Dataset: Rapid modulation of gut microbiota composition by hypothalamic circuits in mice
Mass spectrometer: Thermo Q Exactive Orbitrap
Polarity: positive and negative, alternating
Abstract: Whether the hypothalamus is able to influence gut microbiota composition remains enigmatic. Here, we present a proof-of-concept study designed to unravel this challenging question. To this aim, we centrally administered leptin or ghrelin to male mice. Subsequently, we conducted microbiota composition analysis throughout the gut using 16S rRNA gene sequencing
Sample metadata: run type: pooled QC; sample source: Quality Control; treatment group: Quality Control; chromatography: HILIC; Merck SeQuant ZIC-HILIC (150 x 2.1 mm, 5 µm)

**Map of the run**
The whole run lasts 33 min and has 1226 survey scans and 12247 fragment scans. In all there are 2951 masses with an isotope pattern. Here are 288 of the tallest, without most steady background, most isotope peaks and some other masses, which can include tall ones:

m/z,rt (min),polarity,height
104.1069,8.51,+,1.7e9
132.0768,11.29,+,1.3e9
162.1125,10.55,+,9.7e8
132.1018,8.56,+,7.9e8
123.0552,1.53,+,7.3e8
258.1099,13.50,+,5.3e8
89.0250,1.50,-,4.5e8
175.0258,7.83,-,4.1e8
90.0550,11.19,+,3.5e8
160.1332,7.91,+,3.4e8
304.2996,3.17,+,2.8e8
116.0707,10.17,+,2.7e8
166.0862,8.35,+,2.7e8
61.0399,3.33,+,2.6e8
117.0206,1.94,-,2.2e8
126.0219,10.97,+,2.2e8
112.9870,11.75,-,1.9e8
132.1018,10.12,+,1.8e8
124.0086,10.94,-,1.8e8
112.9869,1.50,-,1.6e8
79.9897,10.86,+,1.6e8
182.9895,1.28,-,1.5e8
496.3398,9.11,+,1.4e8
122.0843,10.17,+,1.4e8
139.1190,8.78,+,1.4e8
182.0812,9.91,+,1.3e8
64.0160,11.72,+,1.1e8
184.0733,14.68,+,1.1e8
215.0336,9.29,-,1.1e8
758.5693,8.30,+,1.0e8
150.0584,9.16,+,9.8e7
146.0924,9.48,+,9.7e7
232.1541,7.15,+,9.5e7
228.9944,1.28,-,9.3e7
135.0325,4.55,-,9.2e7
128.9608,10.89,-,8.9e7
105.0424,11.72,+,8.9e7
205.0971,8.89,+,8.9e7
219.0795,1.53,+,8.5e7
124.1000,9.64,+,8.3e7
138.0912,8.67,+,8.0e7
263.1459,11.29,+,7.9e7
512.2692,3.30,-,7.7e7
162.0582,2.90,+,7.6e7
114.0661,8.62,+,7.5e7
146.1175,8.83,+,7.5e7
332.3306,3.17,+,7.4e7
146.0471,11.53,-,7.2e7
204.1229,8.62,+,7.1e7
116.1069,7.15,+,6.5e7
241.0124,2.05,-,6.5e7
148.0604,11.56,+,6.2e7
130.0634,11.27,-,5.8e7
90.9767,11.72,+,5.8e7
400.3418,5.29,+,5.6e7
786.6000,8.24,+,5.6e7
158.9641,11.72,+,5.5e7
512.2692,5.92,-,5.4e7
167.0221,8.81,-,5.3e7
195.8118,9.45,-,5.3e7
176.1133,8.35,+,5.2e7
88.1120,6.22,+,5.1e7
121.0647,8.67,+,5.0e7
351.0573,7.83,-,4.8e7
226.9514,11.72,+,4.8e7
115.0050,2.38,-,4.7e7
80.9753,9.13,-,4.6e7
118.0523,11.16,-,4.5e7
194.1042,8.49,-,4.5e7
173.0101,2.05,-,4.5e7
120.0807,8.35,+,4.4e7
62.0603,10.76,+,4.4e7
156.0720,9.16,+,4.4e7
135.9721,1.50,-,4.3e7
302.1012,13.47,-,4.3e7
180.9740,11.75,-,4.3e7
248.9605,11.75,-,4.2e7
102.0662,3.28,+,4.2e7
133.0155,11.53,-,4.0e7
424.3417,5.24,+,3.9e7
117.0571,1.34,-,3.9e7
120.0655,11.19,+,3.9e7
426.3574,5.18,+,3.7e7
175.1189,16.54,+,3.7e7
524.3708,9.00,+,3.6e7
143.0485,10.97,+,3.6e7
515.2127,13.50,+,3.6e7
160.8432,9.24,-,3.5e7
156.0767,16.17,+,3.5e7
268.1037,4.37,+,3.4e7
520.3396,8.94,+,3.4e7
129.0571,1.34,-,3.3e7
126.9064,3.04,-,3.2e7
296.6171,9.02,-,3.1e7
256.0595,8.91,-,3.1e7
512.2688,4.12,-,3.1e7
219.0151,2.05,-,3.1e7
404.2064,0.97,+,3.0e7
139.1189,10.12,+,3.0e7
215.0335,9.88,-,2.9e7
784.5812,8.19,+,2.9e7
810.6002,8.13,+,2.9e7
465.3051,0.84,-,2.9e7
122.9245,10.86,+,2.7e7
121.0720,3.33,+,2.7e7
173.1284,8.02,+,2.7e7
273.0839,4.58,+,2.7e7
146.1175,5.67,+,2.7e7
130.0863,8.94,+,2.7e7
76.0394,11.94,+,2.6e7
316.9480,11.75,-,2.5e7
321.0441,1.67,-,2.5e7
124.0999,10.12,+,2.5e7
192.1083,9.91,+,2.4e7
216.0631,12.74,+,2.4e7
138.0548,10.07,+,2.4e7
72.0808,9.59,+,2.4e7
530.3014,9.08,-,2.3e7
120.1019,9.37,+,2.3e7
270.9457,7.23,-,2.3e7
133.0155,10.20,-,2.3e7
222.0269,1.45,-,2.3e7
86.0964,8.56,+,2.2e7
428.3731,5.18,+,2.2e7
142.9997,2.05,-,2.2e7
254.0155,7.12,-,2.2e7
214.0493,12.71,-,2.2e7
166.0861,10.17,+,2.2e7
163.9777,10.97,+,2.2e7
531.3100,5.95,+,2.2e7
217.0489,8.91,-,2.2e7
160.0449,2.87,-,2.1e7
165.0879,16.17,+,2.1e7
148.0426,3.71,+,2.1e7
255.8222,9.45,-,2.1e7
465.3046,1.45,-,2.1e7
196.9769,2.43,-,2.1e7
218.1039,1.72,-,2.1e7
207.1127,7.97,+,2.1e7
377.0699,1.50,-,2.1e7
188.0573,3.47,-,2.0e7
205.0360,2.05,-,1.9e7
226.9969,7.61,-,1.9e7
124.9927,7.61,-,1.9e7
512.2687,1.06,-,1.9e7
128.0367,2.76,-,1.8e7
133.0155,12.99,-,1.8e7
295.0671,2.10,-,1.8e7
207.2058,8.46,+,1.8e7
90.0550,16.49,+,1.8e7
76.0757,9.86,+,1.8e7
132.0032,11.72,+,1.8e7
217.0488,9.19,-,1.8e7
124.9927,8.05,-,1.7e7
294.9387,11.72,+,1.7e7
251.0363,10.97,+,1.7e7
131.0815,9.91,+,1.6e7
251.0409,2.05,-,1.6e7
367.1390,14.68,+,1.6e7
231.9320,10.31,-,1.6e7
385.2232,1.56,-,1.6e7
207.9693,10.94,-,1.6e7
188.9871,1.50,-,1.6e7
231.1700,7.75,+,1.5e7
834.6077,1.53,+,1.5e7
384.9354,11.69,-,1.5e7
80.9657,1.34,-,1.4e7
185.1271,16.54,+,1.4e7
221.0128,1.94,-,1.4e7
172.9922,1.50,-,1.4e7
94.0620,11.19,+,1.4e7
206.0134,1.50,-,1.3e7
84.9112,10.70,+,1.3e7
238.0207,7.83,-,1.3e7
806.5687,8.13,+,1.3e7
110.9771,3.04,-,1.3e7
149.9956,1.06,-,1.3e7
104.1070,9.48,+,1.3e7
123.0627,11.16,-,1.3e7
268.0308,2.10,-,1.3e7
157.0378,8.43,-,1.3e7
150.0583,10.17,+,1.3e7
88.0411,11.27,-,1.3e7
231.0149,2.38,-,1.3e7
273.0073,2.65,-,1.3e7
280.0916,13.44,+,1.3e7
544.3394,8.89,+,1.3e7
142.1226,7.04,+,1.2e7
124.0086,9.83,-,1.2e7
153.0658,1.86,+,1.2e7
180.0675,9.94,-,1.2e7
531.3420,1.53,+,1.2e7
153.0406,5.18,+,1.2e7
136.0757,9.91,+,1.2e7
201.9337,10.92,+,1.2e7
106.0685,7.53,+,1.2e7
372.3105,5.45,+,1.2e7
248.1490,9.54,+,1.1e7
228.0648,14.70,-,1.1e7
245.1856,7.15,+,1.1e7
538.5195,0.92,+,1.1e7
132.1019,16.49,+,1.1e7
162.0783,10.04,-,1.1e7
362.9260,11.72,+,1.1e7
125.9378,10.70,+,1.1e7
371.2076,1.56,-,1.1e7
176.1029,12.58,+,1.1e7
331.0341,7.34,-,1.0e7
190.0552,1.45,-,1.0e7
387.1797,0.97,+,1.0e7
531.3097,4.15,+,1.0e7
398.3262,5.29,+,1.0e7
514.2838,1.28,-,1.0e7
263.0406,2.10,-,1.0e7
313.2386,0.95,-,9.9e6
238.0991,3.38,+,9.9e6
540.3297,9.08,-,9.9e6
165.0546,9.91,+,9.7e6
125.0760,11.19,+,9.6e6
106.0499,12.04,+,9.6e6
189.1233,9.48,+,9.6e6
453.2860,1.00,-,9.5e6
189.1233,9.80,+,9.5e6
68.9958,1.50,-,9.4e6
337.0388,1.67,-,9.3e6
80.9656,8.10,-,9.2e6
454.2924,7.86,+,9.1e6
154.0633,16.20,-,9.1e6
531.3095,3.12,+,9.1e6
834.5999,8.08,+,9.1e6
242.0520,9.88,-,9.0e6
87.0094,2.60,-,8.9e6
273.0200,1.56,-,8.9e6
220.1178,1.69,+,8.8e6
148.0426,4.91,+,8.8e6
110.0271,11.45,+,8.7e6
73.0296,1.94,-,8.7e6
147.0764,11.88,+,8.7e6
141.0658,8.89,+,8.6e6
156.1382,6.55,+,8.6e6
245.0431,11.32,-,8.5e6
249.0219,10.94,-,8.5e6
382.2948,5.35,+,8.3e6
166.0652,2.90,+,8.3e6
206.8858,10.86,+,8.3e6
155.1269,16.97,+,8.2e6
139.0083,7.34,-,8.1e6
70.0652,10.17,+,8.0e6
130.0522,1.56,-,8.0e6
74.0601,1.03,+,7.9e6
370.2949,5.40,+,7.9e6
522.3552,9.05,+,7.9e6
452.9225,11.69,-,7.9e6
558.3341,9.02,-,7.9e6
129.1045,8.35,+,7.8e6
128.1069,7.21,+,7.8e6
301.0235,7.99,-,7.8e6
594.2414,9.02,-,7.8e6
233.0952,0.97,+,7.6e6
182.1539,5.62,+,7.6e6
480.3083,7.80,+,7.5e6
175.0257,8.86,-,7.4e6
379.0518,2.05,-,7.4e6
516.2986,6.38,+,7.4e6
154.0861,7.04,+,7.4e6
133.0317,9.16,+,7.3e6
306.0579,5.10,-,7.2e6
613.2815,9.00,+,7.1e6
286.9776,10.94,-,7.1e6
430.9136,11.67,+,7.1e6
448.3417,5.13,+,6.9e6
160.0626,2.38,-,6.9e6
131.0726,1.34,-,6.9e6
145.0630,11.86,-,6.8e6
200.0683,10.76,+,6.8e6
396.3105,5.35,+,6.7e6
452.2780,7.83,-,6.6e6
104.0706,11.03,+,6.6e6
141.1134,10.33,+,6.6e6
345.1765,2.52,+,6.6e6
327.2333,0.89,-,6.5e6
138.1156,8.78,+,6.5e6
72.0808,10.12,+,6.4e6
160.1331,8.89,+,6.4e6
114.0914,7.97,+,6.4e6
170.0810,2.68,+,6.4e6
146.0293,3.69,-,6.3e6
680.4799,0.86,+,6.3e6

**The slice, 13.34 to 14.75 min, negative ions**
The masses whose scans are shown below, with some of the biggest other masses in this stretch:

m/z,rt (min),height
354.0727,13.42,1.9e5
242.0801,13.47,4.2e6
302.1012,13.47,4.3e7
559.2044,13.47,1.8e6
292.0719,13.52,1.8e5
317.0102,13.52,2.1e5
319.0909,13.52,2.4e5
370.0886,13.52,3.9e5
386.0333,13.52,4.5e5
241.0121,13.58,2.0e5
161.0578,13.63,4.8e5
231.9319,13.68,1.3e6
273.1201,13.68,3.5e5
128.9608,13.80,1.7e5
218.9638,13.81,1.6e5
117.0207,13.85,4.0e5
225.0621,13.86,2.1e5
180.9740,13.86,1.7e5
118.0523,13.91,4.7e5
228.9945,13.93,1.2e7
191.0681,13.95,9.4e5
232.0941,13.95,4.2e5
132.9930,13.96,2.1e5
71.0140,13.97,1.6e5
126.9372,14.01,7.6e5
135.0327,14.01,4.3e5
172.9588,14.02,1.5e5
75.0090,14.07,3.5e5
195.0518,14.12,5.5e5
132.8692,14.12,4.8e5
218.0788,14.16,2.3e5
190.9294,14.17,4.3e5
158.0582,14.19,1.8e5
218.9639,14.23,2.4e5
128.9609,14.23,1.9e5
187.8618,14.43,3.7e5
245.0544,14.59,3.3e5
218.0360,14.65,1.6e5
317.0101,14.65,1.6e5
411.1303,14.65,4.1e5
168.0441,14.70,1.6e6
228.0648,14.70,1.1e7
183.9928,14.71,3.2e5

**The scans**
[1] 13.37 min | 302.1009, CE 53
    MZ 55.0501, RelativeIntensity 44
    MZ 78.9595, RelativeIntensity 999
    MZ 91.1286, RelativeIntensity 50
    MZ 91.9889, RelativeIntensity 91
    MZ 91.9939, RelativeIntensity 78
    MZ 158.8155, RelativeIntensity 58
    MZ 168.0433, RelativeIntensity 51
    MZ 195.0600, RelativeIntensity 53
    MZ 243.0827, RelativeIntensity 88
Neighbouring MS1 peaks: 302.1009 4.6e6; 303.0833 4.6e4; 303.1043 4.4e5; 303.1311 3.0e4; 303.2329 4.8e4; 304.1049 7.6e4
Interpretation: Likely formula C7H18NO6P ([M+CH3COO]-, ion C9H21NO8P-). This ion alone may not settle the call.
Peaks:
168.0433 = C4H11NO4P-
78.9595 = O3P-

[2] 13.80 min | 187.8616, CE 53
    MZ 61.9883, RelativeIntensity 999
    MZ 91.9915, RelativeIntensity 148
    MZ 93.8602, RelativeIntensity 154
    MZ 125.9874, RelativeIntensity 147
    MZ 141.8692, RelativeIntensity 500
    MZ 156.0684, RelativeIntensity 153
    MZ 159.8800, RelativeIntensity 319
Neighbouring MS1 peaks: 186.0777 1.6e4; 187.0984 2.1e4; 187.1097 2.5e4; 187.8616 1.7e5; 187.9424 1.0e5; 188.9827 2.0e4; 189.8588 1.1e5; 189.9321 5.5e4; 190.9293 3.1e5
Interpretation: Reads as inorganic or metal-containing ion. This scan alone may not settle the call.

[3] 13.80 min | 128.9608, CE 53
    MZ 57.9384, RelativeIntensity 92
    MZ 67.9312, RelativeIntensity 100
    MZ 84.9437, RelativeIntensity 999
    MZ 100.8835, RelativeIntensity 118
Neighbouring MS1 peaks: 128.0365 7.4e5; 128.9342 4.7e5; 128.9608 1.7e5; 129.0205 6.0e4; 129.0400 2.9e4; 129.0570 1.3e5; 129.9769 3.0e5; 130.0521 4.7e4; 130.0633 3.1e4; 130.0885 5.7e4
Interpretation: Reads as inorganic or metal-containing ion. The spectrum may be mixed.

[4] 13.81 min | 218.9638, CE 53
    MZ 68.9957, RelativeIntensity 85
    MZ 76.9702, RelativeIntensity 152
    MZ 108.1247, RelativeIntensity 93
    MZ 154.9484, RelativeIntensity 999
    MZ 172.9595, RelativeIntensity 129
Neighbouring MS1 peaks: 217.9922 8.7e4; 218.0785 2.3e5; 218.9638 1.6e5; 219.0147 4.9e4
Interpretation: Ion formula probably C3H7O7S2-.
Peaks:
172.9595 = C2H5O5S2-
154.9484 = C2H3O4S2-
76.9702 = CHO2S-

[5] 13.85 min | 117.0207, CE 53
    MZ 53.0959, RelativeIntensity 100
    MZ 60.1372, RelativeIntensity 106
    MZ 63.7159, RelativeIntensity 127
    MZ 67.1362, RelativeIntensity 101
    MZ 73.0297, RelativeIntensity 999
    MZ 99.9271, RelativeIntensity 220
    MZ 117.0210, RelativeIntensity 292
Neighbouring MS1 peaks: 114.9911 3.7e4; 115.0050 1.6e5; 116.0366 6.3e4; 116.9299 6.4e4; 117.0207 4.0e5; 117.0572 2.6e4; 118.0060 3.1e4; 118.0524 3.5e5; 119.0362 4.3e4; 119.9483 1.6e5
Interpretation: Ion formula probably C5HN4-. This ion alone may not settle the call.

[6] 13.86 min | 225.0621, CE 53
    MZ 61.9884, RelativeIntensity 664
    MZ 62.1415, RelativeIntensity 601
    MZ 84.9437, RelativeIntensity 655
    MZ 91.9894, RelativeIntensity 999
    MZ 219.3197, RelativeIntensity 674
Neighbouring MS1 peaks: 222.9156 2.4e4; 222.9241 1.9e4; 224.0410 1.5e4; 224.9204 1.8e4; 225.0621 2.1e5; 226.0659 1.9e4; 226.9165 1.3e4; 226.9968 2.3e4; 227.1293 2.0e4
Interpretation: Ion formula probably C7H13O8-. This scan alone may not settle the call. Some main peaks are unassigned, so the spectrum may be mixed.

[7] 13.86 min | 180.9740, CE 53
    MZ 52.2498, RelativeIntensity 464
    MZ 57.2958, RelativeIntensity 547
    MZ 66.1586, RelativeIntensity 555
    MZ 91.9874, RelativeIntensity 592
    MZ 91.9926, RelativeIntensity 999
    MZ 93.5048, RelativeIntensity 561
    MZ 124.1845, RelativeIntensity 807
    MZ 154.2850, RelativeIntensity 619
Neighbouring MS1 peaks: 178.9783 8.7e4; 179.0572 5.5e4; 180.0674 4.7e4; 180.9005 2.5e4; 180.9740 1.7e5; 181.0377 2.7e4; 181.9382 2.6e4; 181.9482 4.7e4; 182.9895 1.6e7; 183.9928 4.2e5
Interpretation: Reads as inorganic or metal-containing ion. This scan alone may not settle the call.

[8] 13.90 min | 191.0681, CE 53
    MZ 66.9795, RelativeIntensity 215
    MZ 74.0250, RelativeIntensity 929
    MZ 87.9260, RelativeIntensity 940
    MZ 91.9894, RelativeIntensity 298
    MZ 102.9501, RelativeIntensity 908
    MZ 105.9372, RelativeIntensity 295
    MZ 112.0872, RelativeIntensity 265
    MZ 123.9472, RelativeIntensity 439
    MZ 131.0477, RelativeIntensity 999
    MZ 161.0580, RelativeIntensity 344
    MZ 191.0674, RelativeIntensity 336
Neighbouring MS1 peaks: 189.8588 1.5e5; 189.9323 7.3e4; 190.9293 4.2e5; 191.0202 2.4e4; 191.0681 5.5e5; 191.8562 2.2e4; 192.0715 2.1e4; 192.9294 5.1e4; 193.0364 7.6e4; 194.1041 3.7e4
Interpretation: Precursor loses CH2O to 161.0580, C2H4O2 to 131.0477. Small ions: 74.0250 C2H4NO2-. Possible markers: 74.0250 (glycinate). No formula scored well. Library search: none.

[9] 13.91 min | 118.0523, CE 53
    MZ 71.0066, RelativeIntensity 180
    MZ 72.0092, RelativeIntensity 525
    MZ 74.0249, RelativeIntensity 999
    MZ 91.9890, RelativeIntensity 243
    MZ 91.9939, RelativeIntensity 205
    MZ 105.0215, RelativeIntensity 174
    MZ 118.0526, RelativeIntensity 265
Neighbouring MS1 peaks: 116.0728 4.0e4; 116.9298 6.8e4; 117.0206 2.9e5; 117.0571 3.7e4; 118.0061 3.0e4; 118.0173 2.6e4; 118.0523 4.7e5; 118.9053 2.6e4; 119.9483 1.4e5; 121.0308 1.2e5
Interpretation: Small ions: 74.0249 C2H4NO2-, 72.0092 C2H2NO2-. Possible markers: 74.0249 (glycinate). No formula scored well. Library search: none.

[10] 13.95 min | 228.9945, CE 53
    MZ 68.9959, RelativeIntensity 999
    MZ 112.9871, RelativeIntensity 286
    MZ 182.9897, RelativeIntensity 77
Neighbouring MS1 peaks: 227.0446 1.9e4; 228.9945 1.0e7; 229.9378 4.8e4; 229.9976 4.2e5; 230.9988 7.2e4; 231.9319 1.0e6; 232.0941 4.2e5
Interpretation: Ion formula probably C4H3F6O4-.
Peaks:
182.9897 = C3HF6O2-
68.9959 = CF3-

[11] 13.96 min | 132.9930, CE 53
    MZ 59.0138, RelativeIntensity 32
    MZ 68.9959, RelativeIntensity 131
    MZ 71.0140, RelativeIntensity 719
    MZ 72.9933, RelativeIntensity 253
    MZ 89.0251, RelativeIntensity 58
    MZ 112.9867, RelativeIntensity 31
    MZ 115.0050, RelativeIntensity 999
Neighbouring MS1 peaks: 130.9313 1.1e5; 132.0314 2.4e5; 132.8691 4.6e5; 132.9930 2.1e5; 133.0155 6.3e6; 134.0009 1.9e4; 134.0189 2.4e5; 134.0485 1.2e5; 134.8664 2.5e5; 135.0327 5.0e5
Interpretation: Small ions: 71.0140 C3H3O2-. No formula scored well. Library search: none. The spectrum may be mixed.

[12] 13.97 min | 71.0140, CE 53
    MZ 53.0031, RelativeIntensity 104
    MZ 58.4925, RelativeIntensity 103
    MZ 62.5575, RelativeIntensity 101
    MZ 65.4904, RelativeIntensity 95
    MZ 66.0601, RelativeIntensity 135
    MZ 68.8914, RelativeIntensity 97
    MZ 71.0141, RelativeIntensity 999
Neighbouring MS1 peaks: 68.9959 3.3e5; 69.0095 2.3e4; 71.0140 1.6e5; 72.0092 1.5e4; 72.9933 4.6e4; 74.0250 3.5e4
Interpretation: Ion formula probably C3H3O2-.

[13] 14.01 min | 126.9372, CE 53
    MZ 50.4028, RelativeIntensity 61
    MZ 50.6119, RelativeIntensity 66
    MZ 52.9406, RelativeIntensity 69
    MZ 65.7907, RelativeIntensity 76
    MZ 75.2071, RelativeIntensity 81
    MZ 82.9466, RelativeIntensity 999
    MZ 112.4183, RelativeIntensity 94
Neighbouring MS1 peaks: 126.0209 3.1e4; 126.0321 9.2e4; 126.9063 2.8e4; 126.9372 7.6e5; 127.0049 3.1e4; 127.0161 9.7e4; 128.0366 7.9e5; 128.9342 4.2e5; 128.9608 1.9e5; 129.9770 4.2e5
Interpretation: Reads as inorganic or metal-containing ion. This scan alone may not settle the call.

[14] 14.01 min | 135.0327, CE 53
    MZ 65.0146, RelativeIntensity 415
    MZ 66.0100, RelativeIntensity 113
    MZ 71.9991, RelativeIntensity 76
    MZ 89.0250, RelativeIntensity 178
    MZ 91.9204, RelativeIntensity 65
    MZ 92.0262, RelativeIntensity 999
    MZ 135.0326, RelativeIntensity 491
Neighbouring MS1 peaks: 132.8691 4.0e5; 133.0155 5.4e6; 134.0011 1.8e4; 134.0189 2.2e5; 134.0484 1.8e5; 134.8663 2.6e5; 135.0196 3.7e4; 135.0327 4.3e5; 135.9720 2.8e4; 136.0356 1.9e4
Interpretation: Precursor loses HNCO to 92.0262. No formula scored well. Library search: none.

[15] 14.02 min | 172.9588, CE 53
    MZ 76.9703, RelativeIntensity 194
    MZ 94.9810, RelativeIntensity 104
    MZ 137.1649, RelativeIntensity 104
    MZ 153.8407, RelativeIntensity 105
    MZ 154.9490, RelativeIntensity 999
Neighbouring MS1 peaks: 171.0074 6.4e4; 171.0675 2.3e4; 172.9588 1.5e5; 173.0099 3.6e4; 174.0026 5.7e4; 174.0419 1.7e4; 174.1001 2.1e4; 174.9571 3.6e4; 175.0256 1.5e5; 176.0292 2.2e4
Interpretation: Reads as inorganic or metal-containing ion.

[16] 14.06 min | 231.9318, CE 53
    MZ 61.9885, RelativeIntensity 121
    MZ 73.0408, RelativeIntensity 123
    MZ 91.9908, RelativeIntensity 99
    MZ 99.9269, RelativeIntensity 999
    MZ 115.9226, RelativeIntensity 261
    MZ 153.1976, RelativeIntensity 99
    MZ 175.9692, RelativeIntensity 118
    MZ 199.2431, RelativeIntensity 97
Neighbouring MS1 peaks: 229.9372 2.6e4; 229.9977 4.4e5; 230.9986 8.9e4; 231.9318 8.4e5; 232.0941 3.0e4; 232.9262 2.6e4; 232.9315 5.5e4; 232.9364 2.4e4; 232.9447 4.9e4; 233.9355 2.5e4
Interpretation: Reads as inorganic or metal-containing ion. This scan alone may not settle the call.

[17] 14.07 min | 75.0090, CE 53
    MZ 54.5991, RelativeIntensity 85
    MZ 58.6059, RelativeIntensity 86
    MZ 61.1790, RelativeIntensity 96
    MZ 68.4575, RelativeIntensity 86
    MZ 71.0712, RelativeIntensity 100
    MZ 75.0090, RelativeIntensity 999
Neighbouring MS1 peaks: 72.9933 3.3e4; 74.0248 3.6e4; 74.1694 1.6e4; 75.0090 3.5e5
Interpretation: Ion formula C2H3O3-; adduct and structure open. This scan alone may not settle the call.

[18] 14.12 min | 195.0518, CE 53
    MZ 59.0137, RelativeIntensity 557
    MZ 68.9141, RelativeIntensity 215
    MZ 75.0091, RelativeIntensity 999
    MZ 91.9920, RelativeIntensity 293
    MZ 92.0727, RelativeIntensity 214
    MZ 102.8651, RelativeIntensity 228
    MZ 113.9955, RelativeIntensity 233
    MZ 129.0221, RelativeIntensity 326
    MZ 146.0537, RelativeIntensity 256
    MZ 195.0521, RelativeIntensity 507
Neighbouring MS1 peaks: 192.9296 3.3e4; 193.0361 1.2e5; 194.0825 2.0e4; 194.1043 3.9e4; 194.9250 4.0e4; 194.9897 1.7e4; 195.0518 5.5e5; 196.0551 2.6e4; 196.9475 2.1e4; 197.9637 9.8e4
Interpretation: Ion formula probably C6H11O7-. Class: Organooxygen compounds. This scan alone may not settle the call.
Peaks:
195.0521 = C6H11O7- (precursor)
113.9955 = C4H2O4-•
75.0091 = C2H3O3-
59.0137 = C2H3O2-

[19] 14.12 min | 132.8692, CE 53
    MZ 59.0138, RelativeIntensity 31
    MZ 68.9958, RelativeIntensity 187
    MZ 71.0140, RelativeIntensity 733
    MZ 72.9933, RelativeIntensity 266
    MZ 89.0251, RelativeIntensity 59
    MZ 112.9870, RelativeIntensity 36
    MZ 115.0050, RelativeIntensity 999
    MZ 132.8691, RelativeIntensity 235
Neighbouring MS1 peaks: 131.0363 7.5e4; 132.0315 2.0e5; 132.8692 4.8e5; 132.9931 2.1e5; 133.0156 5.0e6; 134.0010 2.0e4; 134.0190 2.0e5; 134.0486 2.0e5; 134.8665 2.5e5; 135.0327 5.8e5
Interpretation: No formula scored well. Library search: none. The spectrum may be mixed.

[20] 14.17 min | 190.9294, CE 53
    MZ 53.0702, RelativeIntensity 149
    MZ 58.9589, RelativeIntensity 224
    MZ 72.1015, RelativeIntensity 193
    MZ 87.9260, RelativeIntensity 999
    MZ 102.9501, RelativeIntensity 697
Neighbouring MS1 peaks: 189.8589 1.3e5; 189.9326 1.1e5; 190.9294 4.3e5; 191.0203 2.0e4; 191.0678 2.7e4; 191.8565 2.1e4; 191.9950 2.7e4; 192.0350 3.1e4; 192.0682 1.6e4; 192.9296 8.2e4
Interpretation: Reads as inorganic or metal-containing ion.

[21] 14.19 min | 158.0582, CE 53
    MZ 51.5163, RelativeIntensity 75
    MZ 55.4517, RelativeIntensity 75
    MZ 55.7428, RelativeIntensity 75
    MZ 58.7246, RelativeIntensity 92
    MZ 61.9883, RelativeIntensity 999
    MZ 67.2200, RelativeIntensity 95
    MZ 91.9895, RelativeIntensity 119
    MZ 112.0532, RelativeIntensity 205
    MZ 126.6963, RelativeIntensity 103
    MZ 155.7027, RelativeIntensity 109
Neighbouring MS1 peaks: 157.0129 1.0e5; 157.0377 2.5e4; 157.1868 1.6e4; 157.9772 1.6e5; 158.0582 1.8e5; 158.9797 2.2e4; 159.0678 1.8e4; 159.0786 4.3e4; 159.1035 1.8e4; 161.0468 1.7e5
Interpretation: Ion formula probably C3H13NO4P-.

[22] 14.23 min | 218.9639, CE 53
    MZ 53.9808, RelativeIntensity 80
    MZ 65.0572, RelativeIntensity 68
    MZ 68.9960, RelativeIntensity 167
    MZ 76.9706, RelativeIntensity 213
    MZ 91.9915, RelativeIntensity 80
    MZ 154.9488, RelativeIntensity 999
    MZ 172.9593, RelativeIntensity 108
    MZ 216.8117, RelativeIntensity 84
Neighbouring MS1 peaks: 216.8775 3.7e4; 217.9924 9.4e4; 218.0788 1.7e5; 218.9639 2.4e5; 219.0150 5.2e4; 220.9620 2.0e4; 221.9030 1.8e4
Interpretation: Precursor loses CH2O2 to 172.9593, CH2O2 + H2O to 154.9488. No formula scored well. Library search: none.

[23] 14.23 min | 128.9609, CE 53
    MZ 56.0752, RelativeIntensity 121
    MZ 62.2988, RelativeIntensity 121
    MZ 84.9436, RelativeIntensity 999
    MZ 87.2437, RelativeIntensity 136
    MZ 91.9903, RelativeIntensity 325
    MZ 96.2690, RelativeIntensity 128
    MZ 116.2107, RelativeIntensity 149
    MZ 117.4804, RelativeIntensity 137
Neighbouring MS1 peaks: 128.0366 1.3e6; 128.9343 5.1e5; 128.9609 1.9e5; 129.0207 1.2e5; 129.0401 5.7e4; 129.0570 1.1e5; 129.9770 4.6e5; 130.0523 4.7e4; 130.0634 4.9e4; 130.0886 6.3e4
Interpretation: Reads as inorganic or metal-containing ion. This scan alone may not settle the call. The spectrum may be mixed.

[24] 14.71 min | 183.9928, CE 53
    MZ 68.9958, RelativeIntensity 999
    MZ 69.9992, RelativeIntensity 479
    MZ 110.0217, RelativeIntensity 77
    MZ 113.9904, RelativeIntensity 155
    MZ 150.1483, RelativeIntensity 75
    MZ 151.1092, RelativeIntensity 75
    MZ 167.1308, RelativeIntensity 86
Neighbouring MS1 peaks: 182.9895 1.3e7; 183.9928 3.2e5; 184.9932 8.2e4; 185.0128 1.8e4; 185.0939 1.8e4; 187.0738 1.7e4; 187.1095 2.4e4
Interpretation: No formula scored well. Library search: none.

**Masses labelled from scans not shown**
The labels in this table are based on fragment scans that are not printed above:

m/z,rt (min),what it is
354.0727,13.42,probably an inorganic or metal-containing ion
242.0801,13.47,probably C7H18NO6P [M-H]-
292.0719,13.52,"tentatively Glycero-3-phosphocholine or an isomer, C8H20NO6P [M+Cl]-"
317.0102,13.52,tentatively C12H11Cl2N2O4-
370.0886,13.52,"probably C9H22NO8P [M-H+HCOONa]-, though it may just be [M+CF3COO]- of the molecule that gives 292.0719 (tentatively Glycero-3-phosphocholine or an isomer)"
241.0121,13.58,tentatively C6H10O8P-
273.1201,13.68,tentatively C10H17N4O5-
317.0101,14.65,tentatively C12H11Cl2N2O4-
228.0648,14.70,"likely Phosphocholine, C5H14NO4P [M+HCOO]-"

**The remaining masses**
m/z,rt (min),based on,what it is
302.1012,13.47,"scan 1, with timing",probably [M+HCOO]- of the molecule that gives 292.0719 (tentatively Glycero-3-phosphocholine or an isomer)
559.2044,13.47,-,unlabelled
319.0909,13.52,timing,probably [M+NO3]- of the molecule that gives 292.0719 (tentatively Glycero-3-phosphocholine or an isomer)
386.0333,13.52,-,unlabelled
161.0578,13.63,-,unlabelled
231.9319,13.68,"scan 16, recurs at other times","probably an inorganic or metal-containing ion (perhaps background, or a peak's tail)"
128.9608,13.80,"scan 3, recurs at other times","probably an inorganic or metal-containing ion (perhaps background, or a peak's tail)"
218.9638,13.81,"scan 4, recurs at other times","tentatively C3H7O7S2- (perhaps background, or a peak's tail)"
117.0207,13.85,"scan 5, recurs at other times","tentatively C5HN4- (perhaps background, or a peak's tail)"
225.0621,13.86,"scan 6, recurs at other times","tentatively C7H13O8- (the spectrum may be mixed) (perhaps background, or a peak's tail)"
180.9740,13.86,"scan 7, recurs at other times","probably an inorganic or metal-containing ion (perhaps background, or a peak's tail)"
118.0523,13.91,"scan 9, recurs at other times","unlabelled (perhaps background, or a peak's tail)"
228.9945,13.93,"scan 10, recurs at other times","tentatively C4H3F6O4- (perhaps background, or a peak's tail)"
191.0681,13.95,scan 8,unlabelled
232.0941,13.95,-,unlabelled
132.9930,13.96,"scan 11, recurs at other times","unlabelled (perhaps background, or a peak's tail)"
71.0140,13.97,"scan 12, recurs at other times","tentatively C3H3O2- (perhaps background, or a peak's tail)"
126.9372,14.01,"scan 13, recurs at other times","probably an inorganic or metal-containing ion (perhaps background, or a peak's tail)"
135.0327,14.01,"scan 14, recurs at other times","unlabelled (perhaps background, or a peak's tail)"
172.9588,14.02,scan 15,probably an inorganic or metal-containing ion
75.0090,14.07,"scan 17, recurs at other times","probably C2H3O3- (perhaps background, or a peak's tail)"
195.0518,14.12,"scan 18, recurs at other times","tentatively C6H11O7- (perhaps background, or a peak's tail)"
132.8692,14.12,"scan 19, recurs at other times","unlabelled (perhaps background, or a peak's tail)"
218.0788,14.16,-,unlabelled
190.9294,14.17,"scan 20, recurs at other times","probably an inorganic or metal-containing ion (perhaps background, or a peak's tail)"
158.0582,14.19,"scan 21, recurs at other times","tentatively C3H13NO4P- (perhaps background, or a peak's tail)"
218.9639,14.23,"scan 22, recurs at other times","unlabelled (perhaps background, or a peak's tail)"
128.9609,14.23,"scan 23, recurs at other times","probably an inorganic or metal-containing ion (perhaps background, or a peak's tail)"
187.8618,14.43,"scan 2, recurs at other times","probably an inorganic or metal-containing ion (perhaps background, or a peak's tail)"
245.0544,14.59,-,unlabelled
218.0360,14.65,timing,probably [M+Cl]- of the molecule that gives 228.0648 (likely Phosphocholine)
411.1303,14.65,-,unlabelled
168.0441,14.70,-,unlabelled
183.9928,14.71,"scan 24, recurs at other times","unlabelled (perhaps background, or a peak's tail)"

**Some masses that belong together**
- At 13.52 min, 3 masses probably come from one molecule, tentatively Glycero-3-phosphocholine or an isomer (C8H20NO6P): 292.0719 [M+Cl]-, 302.1012 [M+HCOO]- and 319.0909 [M+NO3]-.
- At 14.70 min, 2 masses probably come from one molecule, likely Phosphocholine (C5H14NO4P): 228.0648 [M+HCOO]- and 218.0360 [M+Cl]-.